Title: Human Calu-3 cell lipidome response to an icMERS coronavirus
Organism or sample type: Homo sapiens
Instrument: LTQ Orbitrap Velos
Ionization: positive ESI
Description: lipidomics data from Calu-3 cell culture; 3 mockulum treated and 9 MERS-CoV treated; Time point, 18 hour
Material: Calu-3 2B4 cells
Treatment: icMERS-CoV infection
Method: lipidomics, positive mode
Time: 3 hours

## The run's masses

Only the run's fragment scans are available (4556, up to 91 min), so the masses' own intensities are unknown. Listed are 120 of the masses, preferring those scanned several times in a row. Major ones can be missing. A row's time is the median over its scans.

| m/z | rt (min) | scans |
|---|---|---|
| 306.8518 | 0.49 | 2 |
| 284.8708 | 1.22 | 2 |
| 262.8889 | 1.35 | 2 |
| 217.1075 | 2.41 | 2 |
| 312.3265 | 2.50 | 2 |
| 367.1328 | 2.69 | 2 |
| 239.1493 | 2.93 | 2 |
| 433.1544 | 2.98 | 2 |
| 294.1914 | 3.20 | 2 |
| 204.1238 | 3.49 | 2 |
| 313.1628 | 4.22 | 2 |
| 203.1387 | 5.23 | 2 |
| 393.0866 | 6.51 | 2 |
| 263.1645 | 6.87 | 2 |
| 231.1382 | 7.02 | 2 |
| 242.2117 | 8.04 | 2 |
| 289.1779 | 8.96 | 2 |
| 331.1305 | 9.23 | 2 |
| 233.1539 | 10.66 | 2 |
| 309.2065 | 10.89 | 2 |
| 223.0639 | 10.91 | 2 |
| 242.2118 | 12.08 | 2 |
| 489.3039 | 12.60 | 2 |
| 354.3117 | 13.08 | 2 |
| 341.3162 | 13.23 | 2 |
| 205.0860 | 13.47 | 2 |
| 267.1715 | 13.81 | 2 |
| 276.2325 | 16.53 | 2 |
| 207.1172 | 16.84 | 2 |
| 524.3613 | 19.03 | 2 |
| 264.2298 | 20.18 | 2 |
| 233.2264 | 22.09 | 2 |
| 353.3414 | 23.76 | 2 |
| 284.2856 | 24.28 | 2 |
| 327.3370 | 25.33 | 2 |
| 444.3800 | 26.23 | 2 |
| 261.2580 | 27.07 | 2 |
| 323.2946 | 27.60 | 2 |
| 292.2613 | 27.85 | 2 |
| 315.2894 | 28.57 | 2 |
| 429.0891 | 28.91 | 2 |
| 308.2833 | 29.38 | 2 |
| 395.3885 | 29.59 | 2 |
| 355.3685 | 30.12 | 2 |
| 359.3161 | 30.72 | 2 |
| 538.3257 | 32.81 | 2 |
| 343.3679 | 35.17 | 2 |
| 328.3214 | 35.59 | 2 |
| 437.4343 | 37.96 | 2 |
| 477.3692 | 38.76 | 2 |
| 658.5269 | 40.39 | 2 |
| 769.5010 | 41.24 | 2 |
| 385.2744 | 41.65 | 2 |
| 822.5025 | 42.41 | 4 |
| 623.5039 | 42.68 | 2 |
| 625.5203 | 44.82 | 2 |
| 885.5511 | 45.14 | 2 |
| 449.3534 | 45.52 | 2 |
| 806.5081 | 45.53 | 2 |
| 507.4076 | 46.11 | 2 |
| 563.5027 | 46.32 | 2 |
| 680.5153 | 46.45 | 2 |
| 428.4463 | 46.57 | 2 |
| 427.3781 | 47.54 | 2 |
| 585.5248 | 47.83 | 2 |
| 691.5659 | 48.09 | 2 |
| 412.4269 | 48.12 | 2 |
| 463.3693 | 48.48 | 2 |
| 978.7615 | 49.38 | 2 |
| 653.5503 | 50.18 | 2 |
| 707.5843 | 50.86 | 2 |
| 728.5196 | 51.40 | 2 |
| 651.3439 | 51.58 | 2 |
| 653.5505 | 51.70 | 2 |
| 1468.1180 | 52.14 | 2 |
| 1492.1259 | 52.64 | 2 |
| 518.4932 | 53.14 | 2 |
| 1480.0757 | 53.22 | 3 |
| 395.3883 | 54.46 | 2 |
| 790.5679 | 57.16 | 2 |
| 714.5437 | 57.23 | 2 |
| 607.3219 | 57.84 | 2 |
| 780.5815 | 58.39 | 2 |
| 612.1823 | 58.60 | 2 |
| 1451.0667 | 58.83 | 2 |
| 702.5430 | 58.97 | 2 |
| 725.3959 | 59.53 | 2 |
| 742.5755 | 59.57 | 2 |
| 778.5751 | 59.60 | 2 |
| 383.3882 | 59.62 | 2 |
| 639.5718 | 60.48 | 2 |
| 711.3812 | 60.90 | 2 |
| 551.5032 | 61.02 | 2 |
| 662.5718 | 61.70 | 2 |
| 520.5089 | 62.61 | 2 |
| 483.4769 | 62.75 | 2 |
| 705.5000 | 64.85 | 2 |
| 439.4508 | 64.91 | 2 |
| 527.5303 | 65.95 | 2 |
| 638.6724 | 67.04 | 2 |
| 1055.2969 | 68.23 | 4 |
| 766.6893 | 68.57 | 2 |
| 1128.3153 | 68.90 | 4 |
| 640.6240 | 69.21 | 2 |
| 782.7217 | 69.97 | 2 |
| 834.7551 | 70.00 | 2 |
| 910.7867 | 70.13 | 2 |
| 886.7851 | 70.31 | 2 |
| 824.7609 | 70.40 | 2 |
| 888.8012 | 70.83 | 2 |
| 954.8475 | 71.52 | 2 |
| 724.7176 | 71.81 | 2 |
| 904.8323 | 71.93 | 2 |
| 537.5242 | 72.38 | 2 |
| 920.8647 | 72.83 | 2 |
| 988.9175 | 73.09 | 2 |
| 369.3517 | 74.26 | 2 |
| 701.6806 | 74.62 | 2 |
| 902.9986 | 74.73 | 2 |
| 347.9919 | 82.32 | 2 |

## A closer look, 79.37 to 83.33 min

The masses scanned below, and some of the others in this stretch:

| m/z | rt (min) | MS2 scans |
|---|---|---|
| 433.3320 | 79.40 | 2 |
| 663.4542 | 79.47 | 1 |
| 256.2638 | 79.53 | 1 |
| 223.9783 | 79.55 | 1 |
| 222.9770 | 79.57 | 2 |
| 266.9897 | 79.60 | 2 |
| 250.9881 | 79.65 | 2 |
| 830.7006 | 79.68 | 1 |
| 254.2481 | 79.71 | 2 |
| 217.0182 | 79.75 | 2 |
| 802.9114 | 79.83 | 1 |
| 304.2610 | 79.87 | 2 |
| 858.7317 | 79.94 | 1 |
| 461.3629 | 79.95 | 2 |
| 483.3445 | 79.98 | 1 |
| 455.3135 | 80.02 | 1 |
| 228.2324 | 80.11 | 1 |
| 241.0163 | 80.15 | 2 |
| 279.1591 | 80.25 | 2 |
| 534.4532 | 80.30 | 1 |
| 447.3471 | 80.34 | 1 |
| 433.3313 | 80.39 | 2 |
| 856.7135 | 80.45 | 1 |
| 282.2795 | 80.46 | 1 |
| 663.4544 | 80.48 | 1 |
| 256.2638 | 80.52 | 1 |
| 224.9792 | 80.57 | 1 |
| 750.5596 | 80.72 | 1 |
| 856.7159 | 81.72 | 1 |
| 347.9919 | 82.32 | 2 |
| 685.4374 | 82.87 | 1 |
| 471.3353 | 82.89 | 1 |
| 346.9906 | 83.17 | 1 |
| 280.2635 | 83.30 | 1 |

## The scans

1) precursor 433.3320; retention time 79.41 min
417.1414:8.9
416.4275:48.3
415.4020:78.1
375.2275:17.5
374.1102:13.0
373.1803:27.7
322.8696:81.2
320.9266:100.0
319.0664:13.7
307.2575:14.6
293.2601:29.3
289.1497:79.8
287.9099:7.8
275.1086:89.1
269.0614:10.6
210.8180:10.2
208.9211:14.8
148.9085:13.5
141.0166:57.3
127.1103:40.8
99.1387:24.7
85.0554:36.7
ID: Best ion formula, uncertain: C27H45O4+. A better scan would help confirm this. Some main peaks are unassigned, so the spectrum may be mixed.

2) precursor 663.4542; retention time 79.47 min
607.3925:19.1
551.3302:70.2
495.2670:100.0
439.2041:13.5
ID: Tentatively Tris(2,4-di-tert-butylphenyl)phosphate, CC(C)(C)c1ccc(OP(=O)(Oc2ccc(C(C)(C)C)cc2C(C)(C)C)Oc2ccc(C(C)(C)C)cc2C(C)(C)C)c(C(C)(C)C)c1 (C42H63O4P, [M+H]+).
Fragment ions:
  607.3925 C38H56O4P+
  551.3302 C34H48O4P+
  495.2670 C30H40O4P+
  439.2041 C26H32O4P+
Chance of each structure for C42H63O4P [M+H]+:
  54% Tris(2,4-di-tert-butylphenyl)phosphate, CC(C)(C)c1ccc(OP(=O)(Oc2ccc(C(C)(C)C)cc2C(C)(C)C)Oc2ccc(C(C)(C)C)cc2C(C)(C)C)c(C(C)(C)C)c1
  4% tris(3,5-ditert-butylphenyl) phosphate, CC(C)(C)c1cc(OP(=O)(Oc2cc(C(C)(C)C)cc(C(C)(C)C)c2)Oc2cc(C(C)(C)C)cc(C(C)(C)C)c2)cc(C(C)(C)C)c1
  42% not listed

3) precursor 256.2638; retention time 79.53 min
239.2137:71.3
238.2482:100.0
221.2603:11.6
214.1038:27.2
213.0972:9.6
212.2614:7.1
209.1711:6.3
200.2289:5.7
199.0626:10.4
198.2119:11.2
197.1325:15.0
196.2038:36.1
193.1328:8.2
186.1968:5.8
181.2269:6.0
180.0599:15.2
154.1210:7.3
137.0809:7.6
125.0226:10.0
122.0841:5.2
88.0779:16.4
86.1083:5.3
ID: Best ion formula, uncertain: C16H34NO+. Some main peaks are unassigned, so the spectrum may be mixed.

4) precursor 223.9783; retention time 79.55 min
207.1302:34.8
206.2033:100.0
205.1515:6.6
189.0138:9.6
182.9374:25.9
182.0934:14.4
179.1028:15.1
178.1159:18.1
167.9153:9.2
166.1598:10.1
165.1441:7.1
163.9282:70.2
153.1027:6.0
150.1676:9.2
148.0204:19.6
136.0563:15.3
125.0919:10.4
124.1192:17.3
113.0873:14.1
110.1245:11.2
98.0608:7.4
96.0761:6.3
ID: No confident formula. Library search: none.

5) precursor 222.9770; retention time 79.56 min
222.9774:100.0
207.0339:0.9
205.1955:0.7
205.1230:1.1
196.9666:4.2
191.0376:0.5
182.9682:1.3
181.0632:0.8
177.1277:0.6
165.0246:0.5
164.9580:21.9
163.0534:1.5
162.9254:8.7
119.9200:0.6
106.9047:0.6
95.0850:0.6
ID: Reads as inorganic or metal-containing ion.

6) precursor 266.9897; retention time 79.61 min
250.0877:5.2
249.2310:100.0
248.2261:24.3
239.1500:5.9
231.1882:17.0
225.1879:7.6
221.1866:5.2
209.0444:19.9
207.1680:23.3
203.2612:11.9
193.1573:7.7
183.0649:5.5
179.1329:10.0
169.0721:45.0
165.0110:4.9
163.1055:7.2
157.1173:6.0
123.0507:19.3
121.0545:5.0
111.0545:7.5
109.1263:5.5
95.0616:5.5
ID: Reads as inorganic or metal-containing ion. A better scan would help confirm this.

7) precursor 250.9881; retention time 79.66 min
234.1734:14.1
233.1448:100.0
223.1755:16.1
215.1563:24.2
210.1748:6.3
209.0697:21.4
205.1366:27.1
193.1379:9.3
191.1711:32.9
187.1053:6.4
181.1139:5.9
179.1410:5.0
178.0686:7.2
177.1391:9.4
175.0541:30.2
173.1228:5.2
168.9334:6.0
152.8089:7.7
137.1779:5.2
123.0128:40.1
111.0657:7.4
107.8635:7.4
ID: Reads as inorganic or metal-containing ion. A better scan would help confirm this.

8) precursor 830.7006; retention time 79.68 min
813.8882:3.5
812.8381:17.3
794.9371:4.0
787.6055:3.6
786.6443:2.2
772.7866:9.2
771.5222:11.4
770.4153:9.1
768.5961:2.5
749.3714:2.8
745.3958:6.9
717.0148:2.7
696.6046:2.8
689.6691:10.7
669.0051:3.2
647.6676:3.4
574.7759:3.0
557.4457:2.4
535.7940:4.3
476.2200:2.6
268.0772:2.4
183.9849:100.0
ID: Best ion formula, uncertain: C48H97NO7P+. A better scan would help confirm this. Some main peaks are unassigned, so the spectrum may be mixed.

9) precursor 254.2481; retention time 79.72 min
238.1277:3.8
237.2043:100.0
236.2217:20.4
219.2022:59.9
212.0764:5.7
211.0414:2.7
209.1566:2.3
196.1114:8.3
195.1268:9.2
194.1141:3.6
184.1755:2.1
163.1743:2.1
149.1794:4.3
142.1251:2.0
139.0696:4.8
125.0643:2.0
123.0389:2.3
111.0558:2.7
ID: Ion formula C16H32NO+; adduct and structure open. A better scan would help confirm this. Some main peaks are unassigned, so the spectrum may be mixed.

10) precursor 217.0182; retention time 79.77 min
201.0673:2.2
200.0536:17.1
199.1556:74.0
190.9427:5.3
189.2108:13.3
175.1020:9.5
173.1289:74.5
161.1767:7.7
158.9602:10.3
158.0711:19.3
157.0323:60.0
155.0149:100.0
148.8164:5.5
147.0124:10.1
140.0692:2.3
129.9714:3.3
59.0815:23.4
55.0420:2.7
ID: No confident formula. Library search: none.

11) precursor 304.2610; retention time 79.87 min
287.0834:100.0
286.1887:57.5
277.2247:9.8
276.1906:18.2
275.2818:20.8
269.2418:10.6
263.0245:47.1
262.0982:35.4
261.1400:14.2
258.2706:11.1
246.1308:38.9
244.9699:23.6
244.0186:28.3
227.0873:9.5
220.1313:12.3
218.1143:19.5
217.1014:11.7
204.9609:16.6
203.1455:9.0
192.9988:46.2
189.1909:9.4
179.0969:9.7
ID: Ion formula C18H35NNaO+; adduct and structure open. This ion alone may not settle the call. Some main peaks are unassigned, so the spectrum may be mixed.

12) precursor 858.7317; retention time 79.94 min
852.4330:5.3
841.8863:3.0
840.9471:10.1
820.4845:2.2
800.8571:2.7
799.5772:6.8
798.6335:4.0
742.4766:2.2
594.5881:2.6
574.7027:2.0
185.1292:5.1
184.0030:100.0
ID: Best ion formula, uncertain: C50H101NO7P+. This ion alone may not settle the call.

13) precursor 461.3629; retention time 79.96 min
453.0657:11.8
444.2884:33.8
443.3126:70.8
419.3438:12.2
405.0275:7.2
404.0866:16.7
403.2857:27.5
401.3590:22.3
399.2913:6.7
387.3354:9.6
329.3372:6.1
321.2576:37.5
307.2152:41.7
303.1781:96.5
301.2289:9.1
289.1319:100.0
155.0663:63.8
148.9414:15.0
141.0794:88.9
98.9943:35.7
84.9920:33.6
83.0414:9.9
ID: Best ion formula, uncertain: C29H49O4+. A better scan would help confirm this. Some main peaks are unassigned, so the spectrum may be mixed.

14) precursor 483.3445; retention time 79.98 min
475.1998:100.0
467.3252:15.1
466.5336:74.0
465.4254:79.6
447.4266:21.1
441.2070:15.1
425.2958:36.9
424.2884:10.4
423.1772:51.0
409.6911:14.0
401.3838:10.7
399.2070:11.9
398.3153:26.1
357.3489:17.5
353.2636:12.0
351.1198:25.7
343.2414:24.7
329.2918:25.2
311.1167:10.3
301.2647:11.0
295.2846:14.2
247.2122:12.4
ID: Ion formula C29H48NaO4+; adduct and structure open. A better scan would help confirm this.

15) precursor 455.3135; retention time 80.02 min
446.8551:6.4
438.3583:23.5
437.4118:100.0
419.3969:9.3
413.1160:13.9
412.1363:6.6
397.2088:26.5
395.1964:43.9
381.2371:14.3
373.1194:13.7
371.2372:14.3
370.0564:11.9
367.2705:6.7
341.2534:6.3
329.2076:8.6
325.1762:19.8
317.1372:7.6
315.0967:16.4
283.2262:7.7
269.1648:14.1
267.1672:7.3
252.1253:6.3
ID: Best ion formula, uncertain: C27H44NaO4+. This ion alone may not settle the call.

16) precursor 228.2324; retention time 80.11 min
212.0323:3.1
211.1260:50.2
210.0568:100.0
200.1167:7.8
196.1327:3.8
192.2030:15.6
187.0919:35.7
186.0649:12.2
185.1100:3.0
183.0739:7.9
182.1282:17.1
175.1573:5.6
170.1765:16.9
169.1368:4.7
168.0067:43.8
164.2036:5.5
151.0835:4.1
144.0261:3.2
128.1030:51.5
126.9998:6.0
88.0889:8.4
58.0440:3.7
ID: Best ion formula, uncertain: C14H30NO+. Some main peaks are unassigned, so the spectrum may be mixed.

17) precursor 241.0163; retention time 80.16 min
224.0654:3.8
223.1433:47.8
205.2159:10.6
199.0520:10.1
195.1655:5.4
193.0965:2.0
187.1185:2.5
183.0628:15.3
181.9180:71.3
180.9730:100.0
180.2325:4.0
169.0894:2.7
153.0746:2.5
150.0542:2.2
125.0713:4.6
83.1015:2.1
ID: Reads as inorganic or metal-containing ion.

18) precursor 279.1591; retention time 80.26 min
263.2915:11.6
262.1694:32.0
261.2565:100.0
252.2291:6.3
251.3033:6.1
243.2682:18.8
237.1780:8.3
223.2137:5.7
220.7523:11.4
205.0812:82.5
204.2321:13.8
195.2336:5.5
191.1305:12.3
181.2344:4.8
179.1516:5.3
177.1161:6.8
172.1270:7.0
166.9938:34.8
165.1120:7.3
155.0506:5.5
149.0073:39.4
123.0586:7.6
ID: Best ion formula, uncertain: C16H23O4+. Some main peaks are unassigned, so the spectrum may be mixed.

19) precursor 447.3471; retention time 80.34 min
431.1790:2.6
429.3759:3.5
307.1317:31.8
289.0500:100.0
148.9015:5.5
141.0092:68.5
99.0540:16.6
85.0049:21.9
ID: Best ion formula, uncertain: C28H47O4+. A better scan would help confirm this. Some main peaks are unassigned, so the spectrum may be mixed.

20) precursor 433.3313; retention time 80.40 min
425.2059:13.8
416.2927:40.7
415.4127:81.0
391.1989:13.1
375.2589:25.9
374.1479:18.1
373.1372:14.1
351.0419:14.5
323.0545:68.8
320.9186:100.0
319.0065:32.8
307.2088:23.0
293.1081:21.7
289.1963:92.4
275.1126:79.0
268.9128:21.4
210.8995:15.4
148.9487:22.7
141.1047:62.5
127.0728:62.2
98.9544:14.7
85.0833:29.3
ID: Best ion formula, uncertain: C27H45O4+. Some main peaks are unassigned, so the spectrum may be mixed.

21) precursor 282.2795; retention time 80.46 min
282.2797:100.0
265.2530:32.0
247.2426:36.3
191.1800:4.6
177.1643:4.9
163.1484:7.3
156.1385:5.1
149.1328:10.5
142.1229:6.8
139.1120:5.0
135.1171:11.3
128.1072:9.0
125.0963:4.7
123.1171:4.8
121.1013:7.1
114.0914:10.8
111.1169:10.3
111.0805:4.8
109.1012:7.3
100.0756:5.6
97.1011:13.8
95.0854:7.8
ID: Tentatively the lipid FA 18:1 amide (C18H35NO, [M+H]+).
Fragment ions:
  282.2797 C18H36NO+ precursor
  265.2530 C18H33O+
  247.2426 C18H31+
  156.1385 C9H18NO+
  149.1328 C11H17+
  142.1229 C8H16NO+
  139.1120 C9H15O+
  135.1171 C10H15+
  128.1072 C7H14NO+
  125.0963 C8H13O+
  123.1171 C9H15+
  121.1013 C9H13+
  114.0914 C6H12NO+
  111.1169 C8H15+
  111.0805 C7H11O+
  109.1012 C8H13+
  100.0756 C5H10NO+
  97.1011 C7H13+
  95.0854 C7H11+

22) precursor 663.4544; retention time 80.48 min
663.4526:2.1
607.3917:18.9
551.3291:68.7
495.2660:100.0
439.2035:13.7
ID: Tentatively Tris(2,4-di-tert-butylphenyl)phosphate, CC(C)(C)c1ccc(OP(=O)(Oc2ccc(C(C)(C)C)cc2C(C)(C)C)Oc2ccc(C(C)(C)C)cc2C(C)(C)C)c(C(C)(C)C)c1 (C42H63O4P, [M+H]+). Likely class: Organic phosphoric acids and derivatives.
Fragment ions:
  663.4526 C42H64O4P+ precursor
  607.3917 C38H56O4P+
  551.3291 C34H48O4P+
  495.2660 C30H40O4P+
  439.2035 C26H32O4P+
Chance of each structure for C42H63O4P [M+H]+:
  54% Tris(2,4-di-tert-butylphenyl)phosphate, CC(C)(C)c1ccc(OP(=O)(Oc2ccc(C(C)(C)C)cc2C(C)(C)C)Oc2ccc(C(C)(C)C)cc2C(C)(C)C)c(C(C)(C)C)c1
  4% tris(3,5-ditert-butylphenyl) phosphate, CC(C)(C)c1cc(OP(=O)(Oc2cc(C(C)(C)C)cc(C(C)(C)C)c2)Oc2cc(C(C)(C)C)cc(C(C)(C)C)c2)cc(C(C)(C)C)c1
  42% not listed

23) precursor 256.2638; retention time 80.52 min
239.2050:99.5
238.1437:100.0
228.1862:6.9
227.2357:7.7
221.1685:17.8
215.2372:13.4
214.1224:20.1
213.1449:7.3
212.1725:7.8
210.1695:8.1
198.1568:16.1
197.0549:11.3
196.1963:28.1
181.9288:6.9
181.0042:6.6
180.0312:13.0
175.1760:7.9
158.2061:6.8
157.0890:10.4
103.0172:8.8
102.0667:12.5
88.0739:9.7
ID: Best ion formula, uncertain: C16H34NO+.

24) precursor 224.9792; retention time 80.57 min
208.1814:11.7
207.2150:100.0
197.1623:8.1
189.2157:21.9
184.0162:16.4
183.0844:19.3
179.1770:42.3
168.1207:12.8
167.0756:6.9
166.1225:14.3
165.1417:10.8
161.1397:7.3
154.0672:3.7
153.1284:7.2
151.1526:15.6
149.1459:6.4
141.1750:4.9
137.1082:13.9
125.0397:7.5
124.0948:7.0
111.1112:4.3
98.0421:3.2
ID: No confident formula. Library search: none.

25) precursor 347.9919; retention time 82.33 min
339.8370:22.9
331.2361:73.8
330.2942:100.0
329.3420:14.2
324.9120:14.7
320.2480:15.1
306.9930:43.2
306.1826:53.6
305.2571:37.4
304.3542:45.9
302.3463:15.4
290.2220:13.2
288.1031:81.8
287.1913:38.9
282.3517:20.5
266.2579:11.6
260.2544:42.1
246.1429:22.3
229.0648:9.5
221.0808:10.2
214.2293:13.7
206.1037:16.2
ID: No confident formula. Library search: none.

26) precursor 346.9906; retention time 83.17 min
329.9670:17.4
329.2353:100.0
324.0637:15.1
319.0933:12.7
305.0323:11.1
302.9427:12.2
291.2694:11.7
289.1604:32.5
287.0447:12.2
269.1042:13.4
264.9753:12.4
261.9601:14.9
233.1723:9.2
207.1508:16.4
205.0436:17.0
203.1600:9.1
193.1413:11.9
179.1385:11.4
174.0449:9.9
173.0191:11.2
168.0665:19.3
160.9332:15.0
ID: No confident formula. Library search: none.

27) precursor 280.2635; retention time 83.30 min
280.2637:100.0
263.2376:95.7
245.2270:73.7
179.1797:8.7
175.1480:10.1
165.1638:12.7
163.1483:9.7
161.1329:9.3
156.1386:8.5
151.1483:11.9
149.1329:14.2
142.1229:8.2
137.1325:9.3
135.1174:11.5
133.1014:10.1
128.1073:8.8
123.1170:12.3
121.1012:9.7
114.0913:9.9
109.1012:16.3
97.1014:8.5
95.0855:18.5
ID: Probably FA 18:2 amide, C18H33NO, as [M+H]+.
Fragment ions:
  280.2637 C18H34NO+ precursor
  263.2376 C18H31O+
  245.2270 C18H29+
  179.1797 C13H23+
  165.1638 C12H21+
  163.1483 C12H19+
  156.1386 C9H18NO+
  151.1483 C11H19+
  149.1329 C11H17+
  142.1229 C8H16NO+
  137.1325 C10H17+
  135.1174 C10H15+
  133.1014 C10H13+
  128.1073 C7H14NO+
  123.1170 C9H15+
  121.1012 C9H13+
  114.0913 C6H12NO+
  109.1012 C8H13+
  97.1014 C7H13+
  95.0855 C7H11+

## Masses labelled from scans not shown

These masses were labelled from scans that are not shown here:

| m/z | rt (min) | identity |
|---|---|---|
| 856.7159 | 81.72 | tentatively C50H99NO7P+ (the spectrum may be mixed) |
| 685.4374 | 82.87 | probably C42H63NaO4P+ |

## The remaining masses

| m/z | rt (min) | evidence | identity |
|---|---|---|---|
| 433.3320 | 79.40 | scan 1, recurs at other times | tentatively C27H45O4+ (the spectrum may be mixed) (perhaps background, or a peak's tail) |
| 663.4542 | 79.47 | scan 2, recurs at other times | tentatively Tris(2,4-di-tert-butylphenyl)phosphate, C42H63O4P [M+H]+, usually a lab contaminant (perhaps background, or a peak's tail) |
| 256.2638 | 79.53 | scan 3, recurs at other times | tentatively C16H34NO+ (the spectrum may be mixed) (perhaps background, or a peak's tail) |
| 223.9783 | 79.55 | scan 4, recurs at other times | unknown (perhaps background, or a peak's tail) |
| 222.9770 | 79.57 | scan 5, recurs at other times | probably an inorganic or metal-containing ion (perhaps background, or a peak's tail) |
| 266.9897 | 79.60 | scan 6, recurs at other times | probably an inorganic or metal-containing ion (perhaps background, or a peak's tail) |
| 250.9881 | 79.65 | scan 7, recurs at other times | probably an inorganic or metal-containing ion (perhaps background, or a peak's tail) |
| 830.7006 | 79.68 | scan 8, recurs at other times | tentatively C48H97NO7P+ (the spectrum may be mixed) (perhaps background, or a peak's tail) |
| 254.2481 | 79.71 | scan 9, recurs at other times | probably C16H32NO+ (the spectrum may be mixed) (perhaps background, or a peak's tail) |
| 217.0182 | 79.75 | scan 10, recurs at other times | unknown (perhaps background, or a peak's tail) |
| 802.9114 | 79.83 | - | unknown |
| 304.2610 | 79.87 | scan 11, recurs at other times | probably C18H35NNaO+ (the spectrum may be mixed) (perhaps background, or a peak's tail) |
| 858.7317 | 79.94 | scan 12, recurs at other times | tentatively C50H101NO7P+ (perhaps background, or a peak's tail) |
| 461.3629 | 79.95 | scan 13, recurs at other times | tentatively C29H49O4+ (the spectrum may be mixed) (perhaps background, or a peak's tail) |
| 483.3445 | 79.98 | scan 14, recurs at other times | probably C29H48NaO4+ (perhaps background, or a peak's tail) |
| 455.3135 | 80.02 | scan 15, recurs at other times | tentatively C27H44NaO4+ (perhaps background, or a peak's tail) |
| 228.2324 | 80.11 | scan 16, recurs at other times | tentatively C14H30NO+ (the spectrum may be mixed) (perhaps background, or a peak's tail) |
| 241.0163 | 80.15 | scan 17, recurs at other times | probably an inorganic or metal-containing ion (perhaps background, or a peak's tail) |
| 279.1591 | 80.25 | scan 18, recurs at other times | tentatively C16H23O4+ (the spectrum may be mixed) (perhaps background, or a peak's tail) |
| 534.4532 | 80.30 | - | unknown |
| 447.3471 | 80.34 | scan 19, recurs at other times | tentatively C28H47O4+ (the spectrum may be mixed) (perhaps background, or a peak's tail) |
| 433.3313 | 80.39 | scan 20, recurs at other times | tentatively C27H45O4+ (the spectrum may be mixed) (perhaps background, or a peak's tail) |
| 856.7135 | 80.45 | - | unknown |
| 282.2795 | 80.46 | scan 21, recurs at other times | tentatively FA 18:1 amide, C18H35NO [M+H]+, usually a lab contaminant (perhaps background, or a peak's tail) |
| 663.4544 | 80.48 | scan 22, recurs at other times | tentatively Tris(2,4-di-tert-butylphenyl)phosphate, C42H63O4P [M+H]+, usually a lab contaminant (perhaps background, or a peak's tail) |
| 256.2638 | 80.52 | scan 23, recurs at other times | tentatively C16H34NO+ (perhaps background, or a peak's tail) |
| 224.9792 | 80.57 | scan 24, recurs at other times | unknown (perhaps background, or a peak's tail) |
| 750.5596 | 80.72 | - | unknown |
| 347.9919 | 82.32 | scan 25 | unknown |
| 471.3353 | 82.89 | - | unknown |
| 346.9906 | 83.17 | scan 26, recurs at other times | unknown (perhaps background, or a peak's tail) |
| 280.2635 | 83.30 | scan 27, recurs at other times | likely FA 18:2 amide, C18H33NO [M+H]+ (perhaps background, or a peak's tail) |